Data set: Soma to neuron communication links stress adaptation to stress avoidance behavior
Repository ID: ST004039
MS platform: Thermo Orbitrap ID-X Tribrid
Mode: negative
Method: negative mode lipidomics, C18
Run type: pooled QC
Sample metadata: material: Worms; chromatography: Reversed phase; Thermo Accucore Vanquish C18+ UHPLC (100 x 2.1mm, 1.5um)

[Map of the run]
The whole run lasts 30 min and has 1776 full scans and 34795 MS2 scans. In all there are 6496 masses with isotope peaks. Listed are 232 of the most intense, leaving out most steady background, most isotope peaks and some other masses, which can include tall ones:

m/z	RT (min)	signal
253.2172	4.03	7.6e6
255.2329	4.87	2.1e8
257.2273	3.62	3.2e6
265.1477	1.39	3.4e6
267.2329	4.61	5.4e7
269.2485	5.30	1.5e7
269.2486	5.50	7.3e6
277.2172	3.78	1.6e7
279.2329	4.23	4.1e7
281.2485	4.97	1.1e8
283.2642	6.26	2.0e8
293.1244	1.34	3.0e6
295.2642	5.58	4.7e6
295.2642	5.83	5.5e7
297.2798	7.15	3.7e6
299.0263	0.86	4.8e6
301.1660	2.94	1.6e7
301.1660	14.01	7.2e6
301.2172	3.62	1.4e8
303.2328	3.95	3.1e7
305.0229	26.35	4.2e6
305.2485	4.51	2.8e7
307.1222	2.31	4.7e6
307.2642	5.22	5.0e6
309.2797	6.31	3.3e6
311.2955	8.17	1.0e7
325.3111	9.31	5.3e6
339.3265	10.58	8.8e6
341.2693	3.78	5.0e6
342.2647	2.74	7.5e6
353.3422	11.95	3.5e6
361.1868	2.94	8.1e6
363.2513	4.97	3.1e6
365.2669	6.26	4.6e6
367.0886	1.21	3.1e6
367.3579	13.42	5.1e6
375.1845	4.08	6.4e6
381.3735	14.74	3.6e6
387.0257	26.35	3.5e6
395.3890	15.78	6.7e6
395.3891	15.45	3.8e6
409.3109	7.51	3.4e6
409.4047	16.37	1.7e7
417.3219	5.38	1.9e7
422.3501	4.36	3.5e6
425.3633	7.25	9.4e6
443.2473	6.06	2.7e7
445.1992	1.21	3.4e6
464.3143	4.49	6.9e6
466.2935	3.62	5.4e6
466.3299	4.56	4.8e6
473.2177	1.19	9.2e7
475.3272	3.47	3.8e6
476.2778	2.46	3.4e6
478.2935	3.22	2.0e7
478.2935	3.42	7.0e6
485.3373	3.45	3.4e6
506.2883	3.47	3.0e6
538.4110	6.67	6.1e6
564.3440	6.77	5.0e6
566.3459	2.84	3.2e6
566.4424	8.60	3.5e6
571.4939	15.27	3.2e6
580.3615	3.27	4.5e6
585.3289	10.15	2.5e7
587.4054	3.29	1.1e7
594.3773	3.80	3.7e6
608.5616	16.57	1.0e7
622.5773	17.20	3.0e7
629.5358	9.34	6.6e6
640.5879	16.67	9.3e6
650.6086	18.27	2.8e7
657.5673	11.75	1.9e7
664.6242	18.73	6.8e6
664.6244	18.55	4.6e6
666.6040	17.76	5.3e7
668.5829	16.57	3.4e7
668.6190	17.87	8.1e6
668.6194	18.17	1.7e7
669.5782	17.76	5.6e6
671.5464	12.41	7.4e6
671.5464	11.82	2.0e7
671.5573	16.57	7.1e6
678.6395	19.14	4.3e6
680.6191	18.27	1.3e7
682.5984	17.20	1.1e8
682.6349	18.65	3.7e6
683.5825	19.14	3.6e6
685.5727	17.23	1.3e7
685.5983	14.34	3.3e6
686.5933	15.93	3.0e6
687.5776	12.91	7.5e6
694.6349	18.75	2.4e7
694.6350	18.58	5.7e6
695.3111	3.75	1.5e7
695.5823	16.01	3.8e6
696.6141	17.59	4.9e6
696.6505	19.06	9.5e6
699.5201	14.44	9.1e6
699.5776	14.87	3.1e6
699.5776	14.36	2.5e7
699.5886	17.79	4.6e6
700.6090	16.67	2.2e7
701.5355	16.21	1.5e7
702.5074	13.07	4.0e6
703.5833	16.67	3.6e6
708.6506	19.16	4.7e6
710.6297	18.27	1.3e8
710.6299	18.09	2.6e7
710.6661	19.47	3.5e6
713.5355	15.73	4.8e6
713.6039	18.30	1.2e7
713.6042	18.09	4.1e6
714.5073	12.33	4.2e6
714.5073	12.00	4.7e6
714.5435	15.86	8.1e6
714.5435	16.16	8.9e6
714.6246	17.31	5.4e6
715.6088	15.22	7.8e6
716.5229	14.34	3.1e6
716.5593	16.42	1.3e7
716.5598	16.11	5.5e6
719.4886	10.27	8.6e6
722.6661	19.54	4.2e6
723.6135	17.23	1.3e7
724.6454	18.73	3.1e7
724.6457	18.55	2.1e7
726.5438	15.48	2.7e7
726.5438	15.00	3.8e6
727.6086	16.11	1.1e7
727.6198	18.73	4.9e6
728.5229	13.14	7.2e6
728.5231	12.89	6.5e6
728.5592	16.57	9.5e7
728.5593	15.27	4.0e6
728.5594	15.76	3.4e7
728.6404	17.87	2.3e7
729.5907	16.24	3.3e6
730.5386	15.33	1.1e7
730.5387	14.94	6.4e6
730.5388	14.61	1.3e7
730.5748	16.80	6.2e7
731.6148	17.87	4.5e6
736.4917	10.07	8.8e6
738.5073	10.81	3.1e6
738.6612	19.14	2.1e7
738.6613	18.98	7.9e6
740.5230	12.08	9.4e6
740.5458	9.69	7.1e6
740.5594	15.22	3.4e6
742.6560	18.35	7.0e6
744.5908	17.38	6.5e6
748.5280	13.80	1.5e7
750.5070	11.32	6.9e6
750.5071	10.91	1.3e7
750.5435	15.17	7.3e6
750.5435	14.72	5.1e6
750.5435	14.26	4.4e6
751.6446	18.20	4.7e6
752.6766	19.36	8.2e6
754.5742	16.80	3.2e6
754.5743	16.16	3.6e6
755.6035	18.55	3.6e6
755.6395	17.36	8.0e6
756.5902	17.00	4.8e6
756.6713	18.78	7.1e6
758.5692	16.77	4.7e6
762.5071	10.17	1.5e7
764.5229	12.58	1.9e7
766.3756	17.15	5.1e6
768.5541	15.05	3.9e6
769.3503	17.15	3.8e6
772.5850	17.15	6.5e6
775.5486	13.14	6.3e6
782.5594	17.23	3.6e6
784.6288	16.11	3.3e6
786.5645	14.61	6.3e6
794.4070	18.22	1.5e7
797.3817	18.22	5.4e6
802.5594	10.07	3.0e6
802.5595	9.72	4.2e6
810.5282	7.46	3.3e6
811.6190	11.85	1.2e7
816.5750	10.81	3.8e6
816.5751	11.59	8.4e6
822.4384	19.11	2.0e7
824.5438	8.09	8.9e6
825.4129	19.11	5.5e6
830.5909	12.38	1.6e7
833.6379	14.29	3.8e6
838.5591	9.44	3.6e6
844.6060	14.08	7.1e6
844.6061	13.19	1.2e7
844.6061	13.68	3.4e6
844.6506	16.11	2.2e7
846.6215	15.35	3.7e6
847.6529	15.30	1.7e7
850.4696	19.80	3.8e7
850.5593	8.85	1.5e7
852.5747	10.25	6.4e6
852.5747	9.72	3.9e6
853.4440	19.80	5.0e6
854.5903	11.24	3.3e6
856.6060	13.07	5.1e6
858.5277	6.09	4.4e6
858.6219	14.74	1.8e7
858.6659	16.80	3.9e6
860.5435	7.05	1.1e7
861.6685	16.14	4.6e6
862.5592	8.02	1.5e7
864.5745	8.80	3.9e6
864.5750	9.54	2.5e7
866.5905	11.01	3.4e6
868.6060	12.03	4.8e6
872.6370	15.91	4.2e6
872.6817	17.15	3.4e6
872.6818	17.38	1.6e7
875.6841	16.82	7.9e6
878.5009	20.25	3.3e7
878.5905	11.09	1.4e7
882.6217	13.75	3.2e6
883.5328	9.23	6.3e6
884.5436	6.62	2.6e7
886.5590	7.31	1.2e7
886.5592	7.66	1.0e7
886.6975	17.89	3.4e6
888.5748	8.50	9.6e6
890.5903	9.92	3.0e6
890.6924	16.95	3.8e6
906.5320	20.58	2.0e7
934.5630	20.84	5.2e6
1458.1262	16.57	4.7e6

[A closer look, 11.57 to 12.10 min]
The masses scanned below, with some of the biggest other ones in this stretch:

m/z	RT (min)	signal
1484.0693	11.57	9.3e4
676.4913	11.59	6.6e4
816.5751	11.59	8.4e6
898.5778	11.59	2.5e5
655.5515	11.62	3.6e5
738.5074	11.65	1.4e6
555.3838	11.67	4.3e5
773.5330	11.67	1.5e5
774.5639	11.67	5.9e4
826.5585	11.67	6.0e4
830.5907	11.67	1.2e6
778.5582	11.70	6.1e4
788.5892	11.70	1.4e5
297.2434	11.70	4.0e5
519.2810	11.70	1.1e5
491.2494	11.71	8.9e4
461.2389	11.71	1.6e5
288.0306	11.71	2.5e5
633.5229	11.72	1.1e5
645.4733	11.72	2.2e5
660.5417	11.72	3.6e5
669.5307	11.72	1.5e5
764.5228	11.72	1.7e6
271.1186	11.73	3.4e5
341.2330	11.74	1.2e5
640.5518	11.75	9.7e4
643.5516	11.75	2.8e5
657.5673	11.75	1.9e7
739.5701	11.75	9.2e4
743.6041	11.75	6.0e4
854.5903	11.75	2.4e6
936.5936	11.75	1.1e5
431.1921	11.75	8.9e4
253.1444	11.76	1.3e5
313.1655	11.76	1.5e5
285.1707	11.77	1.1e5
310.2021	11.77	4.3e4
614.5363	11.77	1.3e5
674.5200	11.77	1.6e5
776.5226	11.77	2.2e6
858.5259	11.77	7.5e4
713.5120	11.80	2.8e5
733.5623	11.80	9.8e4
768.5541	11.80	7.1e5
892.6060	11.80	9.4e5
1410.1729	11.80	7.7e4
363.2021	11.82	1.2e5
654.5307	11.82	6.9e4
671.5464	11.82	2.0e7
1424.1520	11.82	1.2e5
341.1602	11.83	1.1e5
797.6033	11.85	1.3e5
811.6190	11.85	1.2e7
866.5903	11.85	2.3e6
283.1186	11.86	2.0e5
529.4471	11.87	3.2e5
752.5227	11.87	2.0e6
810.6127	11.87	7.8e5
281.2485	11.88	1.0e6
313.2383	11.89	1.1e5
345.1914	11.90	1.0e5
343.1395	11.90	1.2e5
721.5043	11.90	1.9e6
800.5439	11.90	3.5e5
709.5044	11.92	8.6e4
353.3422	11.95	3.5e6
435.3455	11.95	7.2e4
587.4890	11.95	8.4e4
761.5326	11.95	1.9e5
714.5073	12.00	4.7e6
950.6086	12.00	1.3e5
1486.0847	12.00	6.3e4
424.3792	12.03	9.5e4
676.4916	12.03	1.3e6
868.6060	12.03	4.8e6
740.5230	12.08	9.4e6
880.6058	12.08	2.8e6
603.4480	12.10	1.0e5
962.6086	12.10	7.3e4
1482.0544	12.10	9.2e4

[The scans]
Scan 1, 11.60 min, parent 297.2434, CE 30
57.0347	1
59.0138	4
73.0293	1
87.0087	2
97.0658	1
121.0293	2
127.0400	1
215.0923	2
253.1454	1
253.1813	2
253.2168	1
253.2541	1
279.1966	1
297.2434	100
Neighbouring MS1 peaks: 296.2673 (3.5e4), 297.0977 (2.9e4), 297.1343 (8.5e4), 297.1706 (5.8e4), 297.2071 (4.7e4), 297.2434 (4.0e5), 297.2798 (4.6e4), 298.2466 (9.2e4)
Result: C18H33O3-; most likely C18H34O3 as [M-H]-. No structure assigned. Confidence 0.80.
Peak formulas, by exact mass: 297.2434 C18H33O3- (precursor) | 253.2541 C17H33O- | 253.2168 C16H29O2- | 253.1813 C15H25O3- | 127.0400 C6H7O3- | 97.0658 C6H9O- | 87.0087 C3H3O3- | 73.0293 C3H5O2- | 59.0138 C2H3O2- | 57.0347 C3H5O-

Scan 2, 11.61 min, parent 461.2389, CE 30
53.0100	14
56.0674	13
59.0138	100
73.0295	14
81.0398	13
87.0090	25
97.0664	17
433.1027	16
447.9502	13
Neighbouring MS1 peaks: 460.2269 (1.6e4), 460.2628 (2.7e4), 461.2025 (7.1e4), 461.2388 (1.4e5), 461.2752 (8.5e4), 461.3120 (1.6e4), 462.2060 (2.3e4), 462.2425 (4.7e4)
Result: Tentative composition C22H37O10-. Confidence 0.62. The spectrum may be mixed.
Peak formulas, by exact mass: 97.0664 C6H9O- | 87.0090 C3H3O3- | 73.0295 C3H5O2- | 59.0138 C2H3O2-

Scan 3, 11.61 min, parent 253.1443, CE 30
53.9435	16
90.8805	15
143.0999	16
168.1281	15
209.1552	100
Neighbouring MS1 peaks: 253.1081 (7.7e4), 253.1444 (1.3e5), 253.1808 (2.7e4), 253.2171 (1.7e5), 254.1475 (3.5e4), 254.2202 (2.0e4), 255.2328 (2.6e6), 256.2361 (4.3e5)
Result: C14H21O4-; most likely C14H22O4 as [M-H]-. No structure assigned. Confidence 0.84. The spectrum may be mixed.
Chance of each structure for C14H22O4 [M-H]-: C=C1C(=O)OC(CCCCCCCC)C1C(=O)O (0.26) | 4-methyl-2-octyl-5-oxo-2H-furan-3-carboxylic acid, CCCCCCCCC1OC(=O)C(C)=C1C(=O)O (0.03) | other (0.71)
Peak formulas, by exact mass: 209.1552 C13H21O2-

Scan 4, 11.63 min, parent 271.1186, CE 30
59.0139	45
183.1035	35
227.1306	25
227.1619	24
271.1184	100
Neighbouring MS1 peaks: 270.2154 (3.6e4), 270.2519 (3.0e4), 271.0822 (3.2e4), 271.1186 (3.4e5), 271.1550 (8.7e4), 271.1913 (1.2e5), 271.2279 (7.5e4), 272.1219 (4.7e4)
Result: Tentative composition C13H19O6-. Confidence 0.89.
Peak formulas, by exact mass: 271.1184 C13H19O6- (precursor) | 183.1035 C10H15O3- | 59.0139 C2H3O2-

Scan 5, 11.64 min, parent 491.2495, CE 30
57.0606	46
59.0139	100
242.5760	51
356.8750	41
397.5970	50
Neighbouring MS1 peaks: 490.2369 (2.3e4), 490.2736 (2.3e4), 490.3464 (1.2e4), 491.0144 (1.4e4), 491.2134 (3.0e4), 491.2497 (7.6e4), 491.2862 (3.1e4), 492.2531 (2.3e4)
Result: Tentative composition C23H39O11-. Another ion of the same compound would help confirm this. Some main peaks are unassigned, so the spectrum may be mixed. The spectrum may be mixed.

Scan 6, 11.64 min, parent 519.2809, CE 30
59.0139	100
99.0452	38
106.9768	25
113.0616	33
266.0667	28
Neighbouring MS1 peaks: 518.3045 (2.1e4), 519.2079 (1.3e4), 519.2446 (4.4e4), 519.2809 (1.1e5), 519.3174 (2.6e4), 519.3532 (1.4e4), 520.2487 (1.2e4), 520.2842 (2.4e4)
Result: Tentative composition C25H43O11-. This scan alone may not settle the call. Confidence 0.81.
Peak formulas, by exact mass: 113.0616 C6H9O2- | 99.0452 C5H7O2- | 59.0139 C2H3O2-

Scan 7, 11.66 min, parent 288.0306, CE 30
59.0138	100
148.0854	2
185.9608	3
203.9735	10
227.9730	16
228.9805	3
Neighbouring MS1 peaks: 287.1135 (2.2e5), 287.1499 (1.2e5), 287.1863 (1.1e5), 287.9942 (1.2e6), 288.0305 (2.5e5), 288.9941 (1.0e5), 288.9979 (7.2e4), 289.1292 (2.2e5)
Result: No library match. Tentative formulas, best first: C11H12Cl2N3O2-, score 0.56. If right, neutral C11H13Cl2N3O2, [M-H]-. Under C11H12Cl2N3O2-: assigned ions: 227.9730 C8H4Cl2N3O-, 203.9735 C6H4Cl2N3O-, 59.0138 C2H3O2-. The spectrum may be mixed.

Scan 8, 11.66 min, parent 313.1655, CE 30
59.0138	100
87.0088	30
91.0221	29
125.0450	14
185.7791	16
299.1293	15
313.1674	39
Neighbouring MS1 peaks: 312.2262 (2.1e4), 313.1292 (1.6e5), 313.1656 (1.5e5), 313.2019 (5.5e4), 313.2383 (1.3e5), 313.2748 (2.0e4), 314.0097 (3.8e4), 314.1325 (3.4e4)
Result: Tentative composition C16H25O6-. This scan alone may not settle the call. Confidence 0.87. The spectrum may be mixed.
Peak formulas, by exact mass: 313.1674 C16H25O6- (precursor) | 125.0450 C3H9O5- | 87.0088 C3H3O3- | 59.0138 C2H3O2-

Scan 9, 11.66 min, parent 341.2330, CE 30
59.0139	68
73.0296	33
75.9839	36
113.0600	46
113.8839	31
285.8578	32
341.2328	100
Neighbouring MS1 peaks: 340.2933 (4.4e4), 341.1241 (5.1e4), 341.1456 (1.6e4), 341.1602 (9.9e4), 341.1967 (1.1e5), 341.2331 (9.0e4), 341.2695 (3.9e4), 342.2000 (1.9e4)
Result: Tentative composition C19H33O5-. Confidence 0.65. The spectrum may be mixed.
Peak formulas, by exact mass: 341.2328 C19H33O5- (precursor) | 113.0600 C6H9O2- | 73.0296 C3H5O2- | 59.0139 C2H3O2-

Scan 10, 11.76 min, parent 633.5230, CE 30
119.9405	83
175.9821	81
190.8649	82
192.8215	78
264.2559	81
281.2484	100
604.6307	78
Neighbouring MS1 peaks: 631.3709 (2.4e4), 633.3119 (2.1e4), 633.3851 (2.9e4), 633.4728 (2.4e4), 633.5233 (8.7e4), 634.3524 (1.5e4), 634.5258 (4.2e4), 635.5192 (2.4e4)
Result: Reads as inorganic or metal-containing ion. Confidence 0.65.

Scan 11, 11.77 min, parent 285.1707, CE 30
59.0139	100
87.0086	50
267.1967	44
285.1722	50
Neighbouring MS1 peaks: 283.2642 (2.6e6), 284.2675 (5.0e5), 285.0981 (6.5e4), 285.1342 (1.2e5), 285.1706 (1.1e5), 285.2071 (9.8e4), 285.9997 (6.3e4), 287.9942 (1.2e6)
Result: Tentative composition C15H25O5-. Confidence 0.62. The spectrum may be mixed.
Peak formulas, by exact mass: 285.1722 C15H25O5- (precursor) | 87.0086 C3H3O3- | 59.0139 C2H3O2-

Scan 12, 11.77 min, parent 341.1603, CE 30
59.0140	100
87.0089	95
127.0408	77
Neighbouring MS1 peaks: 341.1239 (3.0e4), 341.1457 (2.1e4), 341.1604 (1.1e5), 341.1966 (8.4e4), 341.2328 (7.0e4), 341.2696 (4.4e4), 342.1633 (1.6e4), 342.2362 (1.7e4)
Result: Tentative composition C17H25O7-. Confidence 0.55. The spectrum may be mixed.
Peak formulas, by exact mass: 127.0408 C6H7O3- | 87.0089 C3H3O3- | 59.0140 C2H3O2-

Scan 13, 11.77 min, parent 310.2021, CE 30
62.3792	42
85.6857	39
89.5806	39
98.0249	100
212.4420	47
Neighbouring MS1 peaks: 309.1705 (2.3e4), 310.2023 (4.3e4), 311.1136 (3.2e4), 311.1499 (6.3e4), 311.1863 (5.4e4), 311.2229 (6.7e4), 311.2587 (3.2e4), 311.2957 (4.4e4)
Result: Tentative composition C17H28NO4-. This scan alone may not settle the call. Some main peaks are unassigned, so the spectrum may be mixed.

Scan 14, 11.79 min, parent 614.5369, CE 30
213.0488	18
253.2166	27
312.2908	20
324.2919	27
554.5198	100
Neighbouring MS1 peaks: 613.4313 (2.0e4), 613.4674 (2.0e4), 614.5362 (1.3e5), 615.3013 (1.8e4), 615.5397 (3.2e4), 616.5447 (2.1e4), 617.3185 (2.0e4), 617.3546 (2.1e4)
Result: Ion formula C36H72NO6-; adduct and structure open.

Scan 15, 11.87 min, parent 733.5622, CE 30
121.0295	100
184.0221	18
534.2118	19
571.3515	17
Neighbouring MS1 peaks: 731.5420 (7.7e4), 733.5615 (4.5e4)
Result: Tentative composition C44H77O8-. Confidence 0.54.
Peak formulas, by exact mass: 121.0295 C7H5O2-

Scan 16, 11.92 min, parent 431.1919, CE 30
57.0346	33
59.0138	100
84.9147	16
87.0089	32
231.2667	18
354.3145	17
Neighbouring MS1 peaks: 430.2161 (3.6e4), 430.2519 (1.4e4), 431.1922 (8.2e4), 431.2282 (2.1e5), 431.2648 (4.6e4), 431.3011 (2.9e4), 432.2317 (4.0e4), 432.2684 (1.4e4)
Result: Tentative composition C20H31O10-. Confidence 0.62. The spectrum may be mixed.
Peak formulas, by exact mass: 87.0089 C3H3O3- | 59.0138 C2H3O2- | 57.0346 C3H5O-

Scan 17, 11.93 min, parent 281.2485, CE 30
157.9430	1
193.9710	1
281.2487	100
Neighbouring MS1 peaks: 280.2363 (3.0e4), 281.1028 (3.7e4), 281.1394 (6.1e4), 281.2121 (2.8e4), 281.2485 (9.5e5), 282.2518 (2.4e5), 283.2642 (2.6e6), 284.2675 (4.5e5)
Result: Tentative composition C18H33O2-. This scan alone may not settle the call.

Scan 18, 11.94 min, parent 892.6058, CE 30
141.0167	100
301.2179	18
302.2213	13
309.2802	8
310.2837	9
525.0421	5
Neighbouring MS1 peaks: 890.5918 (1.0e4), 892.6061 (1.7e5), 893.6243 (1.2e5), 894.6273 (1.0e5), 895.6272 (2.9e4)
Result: Tentative composition C50H87NO10P-. Some main peaks are unassigned, so the spectrum may be mixed.

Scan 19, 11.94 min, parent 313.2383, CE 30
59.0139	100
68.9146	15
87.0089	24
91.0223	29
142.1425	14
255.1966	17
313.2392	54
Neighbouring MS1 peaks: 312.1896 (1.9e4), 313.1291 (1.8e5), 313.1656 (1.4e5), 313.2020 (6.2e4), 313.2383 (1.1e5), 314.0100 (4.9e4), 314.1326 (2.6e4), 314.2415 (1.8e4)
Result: Tentative composition C18H33O4-. Confidence 0.87. The spectrum may be mixed.
Peak formulas, by exact mass: 313.2392 C18H33O4- (precursor) | 255.1966 C15H27O3- | 87.0089 C3H3O3- | 59.0139 C2H3O2-

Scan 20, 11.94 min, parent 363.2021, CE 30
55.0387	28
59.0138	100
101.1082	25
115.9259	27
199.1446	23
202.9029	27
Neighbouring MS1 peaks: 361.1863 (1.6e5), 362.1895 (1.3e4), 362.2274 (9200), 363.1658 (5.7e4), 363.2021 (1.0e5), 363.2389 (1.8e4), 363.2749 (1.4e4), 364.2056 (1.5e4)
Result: Ion formula C17H31O8-; adduct and structure open. This scan alone may not settle the call.

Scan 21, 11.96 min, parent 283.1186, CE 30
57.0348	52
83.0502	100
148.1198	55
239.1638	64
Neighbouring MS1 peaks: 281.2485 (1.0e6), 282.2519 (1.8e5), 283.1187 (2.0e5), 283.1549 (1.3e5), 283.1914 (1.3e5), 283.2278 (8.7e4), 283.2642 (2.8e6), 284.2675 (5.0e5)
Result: Ion formula C14H19O6-; adduct and structure open. This scan alone may not settle the call. Confidence 0.97. The spectrum may be mixed.
Peak formulas, by exact mass: 83.0502 C5H7O- | 57.0348 C3H5O-

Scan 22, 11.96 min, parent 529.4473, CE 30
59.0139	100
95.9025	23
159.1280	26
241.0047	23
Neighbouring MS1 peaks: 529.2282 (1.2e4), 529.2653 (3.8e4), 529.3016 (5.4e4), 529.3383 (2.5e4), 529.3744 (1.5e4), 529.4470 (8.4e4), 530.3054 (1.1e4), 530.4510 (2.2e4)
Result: Tentative composition C31H61O6-. This scan alone may not settle the call. Confidence 0.71. The spectrum may be mixed.
Peak formulas, by exact mass: 59.0139 C2H3O2-

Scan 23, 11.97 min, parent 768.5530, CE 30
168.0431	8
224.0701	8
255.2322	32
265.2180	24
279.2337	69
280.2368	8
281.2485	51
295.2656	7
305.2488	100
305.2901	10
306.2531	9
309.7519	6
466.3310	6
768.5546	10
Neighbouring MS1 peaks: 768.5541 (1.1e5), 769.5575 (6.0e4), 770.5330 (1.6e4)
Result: [M-H]- of PE 38:3, C43H80NO8P. Confidence 0.95.
Peak formulas, by exact mass: 768.5546 C43H79NO8P- (precursor) | 466.3310 C23H49NO6P- | 305.2488 C20H33O2- | 281.2485 C18H33O2- | 279.2337 C18H31O2- | 265.2180 C17H29O2- | 255.2322 C16H31O2- | 224.0701 C7H15NO5P- | 168.0431 C4H11NO4P-

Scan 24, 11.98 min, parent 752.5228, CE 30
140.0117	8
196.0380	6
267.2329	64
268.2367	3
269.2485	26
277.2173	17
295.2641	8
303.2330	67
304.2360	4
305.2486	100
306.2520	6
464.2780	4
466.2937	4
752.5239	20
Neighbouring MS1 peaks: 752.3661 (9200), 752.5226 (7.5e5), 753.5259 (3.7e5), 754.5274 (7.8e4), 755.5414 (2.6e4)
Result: PE 37:4, C42H76NO8P, [M-H]-; phosphatidylethanolamine by its class-specific fragments.
Peak formulas, by exact mass: 752.5239 C42H75NO8P- (precursor) | 305.2486 C20H33O2- | 303.2330 C20H31O2- | 295.2641 C19H35O2- | 277.2173 C18H29O2- | 269.2485 C17H33O2- | 267.2329 C17H31O2- | 196.0380 C5H11NO5P- | 140.0117 C2H7NO4P-

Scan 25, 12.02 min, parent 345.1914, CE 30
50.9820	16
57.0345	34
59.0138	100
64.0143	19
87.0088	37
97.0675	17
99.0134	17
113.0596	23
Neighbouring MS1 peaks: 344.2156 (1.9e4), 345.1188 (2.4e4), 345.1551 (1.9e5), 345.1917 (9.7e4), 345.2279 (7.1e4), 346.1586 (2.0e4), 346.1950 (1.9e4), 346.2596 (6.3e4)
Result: Ion formula C17H29O7-; adduct and structure open. Confidence 0.98.
Peak formulas, by exact mass: 87.0088 C3H3O3- | 59.0138 C2H3O2- | 57.0345 C3H5O-

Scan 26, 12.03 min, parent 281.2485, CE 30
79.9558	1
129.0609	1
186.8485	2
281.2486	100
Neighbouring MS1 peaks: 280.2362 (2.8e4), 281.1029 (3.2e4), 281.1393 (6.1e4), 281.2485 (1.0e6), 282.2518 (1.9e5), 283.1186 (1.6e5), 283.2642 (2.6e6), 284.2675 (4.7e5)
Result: Ion formula C18H33O2-; adduct and structure open. This scan alone may not settle the call.

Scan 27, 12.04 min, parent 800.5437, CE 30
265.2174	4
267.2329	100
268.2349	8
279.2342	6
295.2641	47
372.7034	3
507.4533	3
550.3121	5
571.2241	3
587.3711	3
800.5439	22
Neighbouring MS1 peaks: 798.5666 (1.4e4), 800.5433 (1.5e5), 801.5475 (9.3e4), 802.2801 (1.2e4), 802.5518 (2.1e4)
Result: Tentative composition C43H79NO10P-. Confidence 0.79. Likely class: Glycerophospholipids. This scan alone may not settle the call.
Peak formulas, by exact mass: 800.5439 C43H79NO10P- (precursor) | 295.2641 C19H35O2- | 267.2329 C17H31O2-

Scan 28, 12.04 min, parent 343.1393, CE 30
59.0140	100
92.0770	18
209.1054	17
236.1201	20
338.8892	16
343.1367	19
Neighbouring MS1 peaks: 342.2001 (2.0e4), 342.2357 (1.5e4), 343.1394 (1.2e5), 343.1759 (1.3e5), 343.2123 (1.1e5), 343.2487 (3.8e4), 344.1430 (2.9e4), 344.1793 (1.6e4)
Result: Tentative composition C16H23O8-. Confidence 0.59. The spectrum may be mixed.
Peak formulas, by exact mass: 343.1367 C16H23O8- (precursor) | 59.0140 C2H3O2-

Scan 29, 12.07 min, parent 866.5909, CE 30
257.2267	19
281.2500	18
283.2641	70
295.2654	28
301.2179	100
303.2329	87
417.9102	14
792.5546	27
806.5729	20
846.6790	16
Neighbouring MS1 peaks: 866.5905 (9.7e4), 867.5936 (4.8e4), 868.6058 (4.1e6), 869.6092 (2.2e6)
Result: C48H85NO10P-; most likely C46H82NO8P as [M+CH3COO]-. No structure assigned. Confidence 0.77. Likely class: Glycerophospholipids.
Peak formulas, by exact mass: 806.5729 C46H81NO8P- | 792.5546 C45H79NO8P- | 303.2329 C20H31O2- | 301.2179 C20H29O2- | 283.2641 C18H35O2- | 257.2267 C19H29-

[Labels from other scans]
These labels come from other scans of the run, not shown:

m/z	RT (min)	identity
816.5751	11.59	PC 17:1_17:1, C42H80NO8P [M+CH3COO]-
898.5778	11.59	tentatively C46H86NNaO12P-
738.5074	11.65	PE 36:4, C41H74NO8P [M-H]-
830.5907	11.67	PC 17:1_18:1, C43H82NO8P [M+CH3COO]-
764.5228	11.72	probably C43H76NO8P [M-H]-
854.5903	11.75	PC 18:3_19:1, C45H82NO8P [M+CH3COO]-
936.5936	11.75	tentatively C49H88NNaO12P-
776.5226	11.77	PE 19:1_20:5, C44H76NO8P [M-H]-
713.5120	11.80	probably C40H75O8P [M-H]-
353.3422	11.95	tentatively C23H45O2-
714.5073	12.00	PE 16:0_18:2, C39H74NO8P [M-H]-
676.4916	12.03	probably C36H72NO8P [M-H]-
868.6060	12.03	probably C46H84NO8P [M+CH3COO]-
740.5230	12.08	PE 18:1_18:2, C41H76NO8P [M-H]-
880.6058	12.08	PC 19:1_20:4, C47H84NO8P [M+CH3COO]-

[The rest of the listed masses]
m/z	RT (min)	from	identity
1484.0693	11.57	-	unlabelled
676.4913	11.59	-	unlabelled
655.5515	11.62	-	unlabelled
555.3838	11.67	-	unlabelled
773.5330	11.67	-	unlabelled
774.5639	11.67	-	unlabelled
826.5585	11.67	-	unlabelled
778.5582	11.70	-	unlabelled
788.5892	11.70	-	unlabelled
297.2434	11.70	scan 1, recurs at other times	probably C18H34O3 [M-H]- (perhaps background, or a peak's tail)
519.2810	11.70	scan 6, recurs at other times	tentatively C25H43O11- (perhaps background, or a peak's tail)
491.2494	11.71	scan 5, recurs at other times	tentatively C23H39O11- (the spectrum may be mixed) (perhaps background, or a peak's tail)
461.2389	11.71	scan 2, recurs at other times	tentatively C22H37O10- (the spectrum may be mixed) (perhaps background, or a peak's tail)
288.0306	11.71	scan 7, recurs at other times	unlabelled (perhaps background, or a peak's tail)
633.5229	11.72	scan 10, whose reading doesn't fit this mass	unlabelled
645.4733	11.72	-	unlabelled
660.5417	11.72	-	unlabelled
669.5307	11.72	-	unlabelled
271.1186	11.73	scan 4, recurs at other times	tentatively C13H19O6- (perhaps background, or a peak's tail)
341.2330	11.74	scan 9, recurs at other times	tentatively C19H33O5- (the spectrum may be mixed) (perhaps background, or a peak's tail)
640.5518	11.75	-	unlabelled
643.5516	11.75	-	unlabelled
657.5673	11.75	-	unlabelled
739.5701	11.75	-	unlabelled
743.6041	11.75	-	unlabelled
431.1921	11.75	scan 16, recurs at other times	tentatively C20H31O10- (the spectrum may be mixed) (perhaps background, or a peak's tail)
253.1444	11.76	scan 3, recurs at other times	probably C14H22O4 [M-H]- (the spectrum may be mixed) (perhaps background, or a peak's tail)
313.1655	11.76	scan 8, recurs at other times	tentatively C16H25O6- (the spectrum may be mixed) (perhaps background, or a peak's tail)
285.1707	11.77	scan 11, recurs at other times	tentatively C15H25O5- (the spectrum may be mixed) (perhaps background, or a peak's tail)
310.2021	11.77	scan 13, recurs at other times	tentatively C17H28NO4- (the spectrum may be mixed) (perhaps background, or a peak's tail)
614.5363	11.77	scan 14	probably C36H72NO6-
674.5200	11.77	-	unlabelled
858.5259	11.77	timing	probably [M-H+CH3COONa]- of the molecule that gives 776.5226 (PE 19:1_20:5)
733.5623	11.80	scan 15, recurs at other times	tentatively C44H77O8- (perhaps background, or a peak's tail)
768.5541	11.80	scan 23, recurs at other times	PE 38:3, C43H80NO8P [M-H]- (perhaps background, or a peak's tail)
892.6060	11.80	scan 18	tentatively C50H87NO10P- (the spectrum may be mixed)
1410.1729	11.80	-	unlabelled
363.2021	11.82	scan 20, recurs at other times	probably C17H31O8- (perhaps background, or a peak's tail)
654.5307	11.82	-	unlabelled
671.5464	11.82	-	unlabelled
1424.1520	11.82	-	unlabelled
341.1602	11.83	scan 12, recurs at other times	tentatively C17H25O7- (the spectrum may be mixed) (perhaps background, or a peak's tail)
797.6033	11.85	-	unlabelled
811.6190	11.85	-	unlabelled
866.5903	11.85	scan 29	probably C46H82NO8P [M+CH3COO]-
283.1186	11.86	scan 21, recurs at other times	probably C14H19O6- (the spectrum may be mixed) (perhaps background, or a peak's tail)
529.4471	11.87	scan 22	tentatively C31H61O6- (the spectrum may be mixed)
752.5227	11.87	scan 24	PE 37:4, C42H76NO8P [M-H]-
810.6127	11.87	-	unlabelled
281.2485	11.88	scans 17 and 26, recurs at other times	tentatively C18H33O2- (perhaps background, or a peak's tail)
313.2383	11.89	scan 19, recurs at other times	tentatively C18H33O4- (the spectrum may be mixed) (perhaps background, or a peak's tail)
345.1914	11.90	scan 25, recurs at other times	C17H29O7- (perhaps background, or a peak's tail)
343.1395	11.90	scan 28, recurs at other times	tentatively C16H23O8- (the spectrum may be mixed) (perhaps background, or a peak's tail)
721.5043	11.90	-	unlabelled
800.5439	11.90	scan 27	tentatively C43H79NO10P-
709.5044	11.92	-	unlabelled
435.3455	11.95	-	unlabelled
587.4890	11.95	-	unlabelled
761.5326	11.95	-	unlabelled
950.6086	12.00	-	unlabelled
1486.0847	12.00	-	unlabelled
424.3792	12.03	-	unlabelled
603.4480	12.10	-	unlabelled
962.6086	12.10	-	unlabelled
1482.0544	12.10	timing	probably [2M-H]- of the molecule that gives 740.5230 (PE 18:1_18:2)

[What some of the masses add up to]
- At 11.77 min, 2 masses probably come from one molecule, PE 19:1_20:5 (C44H76NO8P): 776.5226 [M-H]- and 858.5259 [M-H+CH3COONa]-.
- At 12.08 min, 2 masses probably come from one molecule, PE 18:1_18:2 (C41H76NO8P): 740.5230 [M-H]- and 1482.0544 [2M-H]-.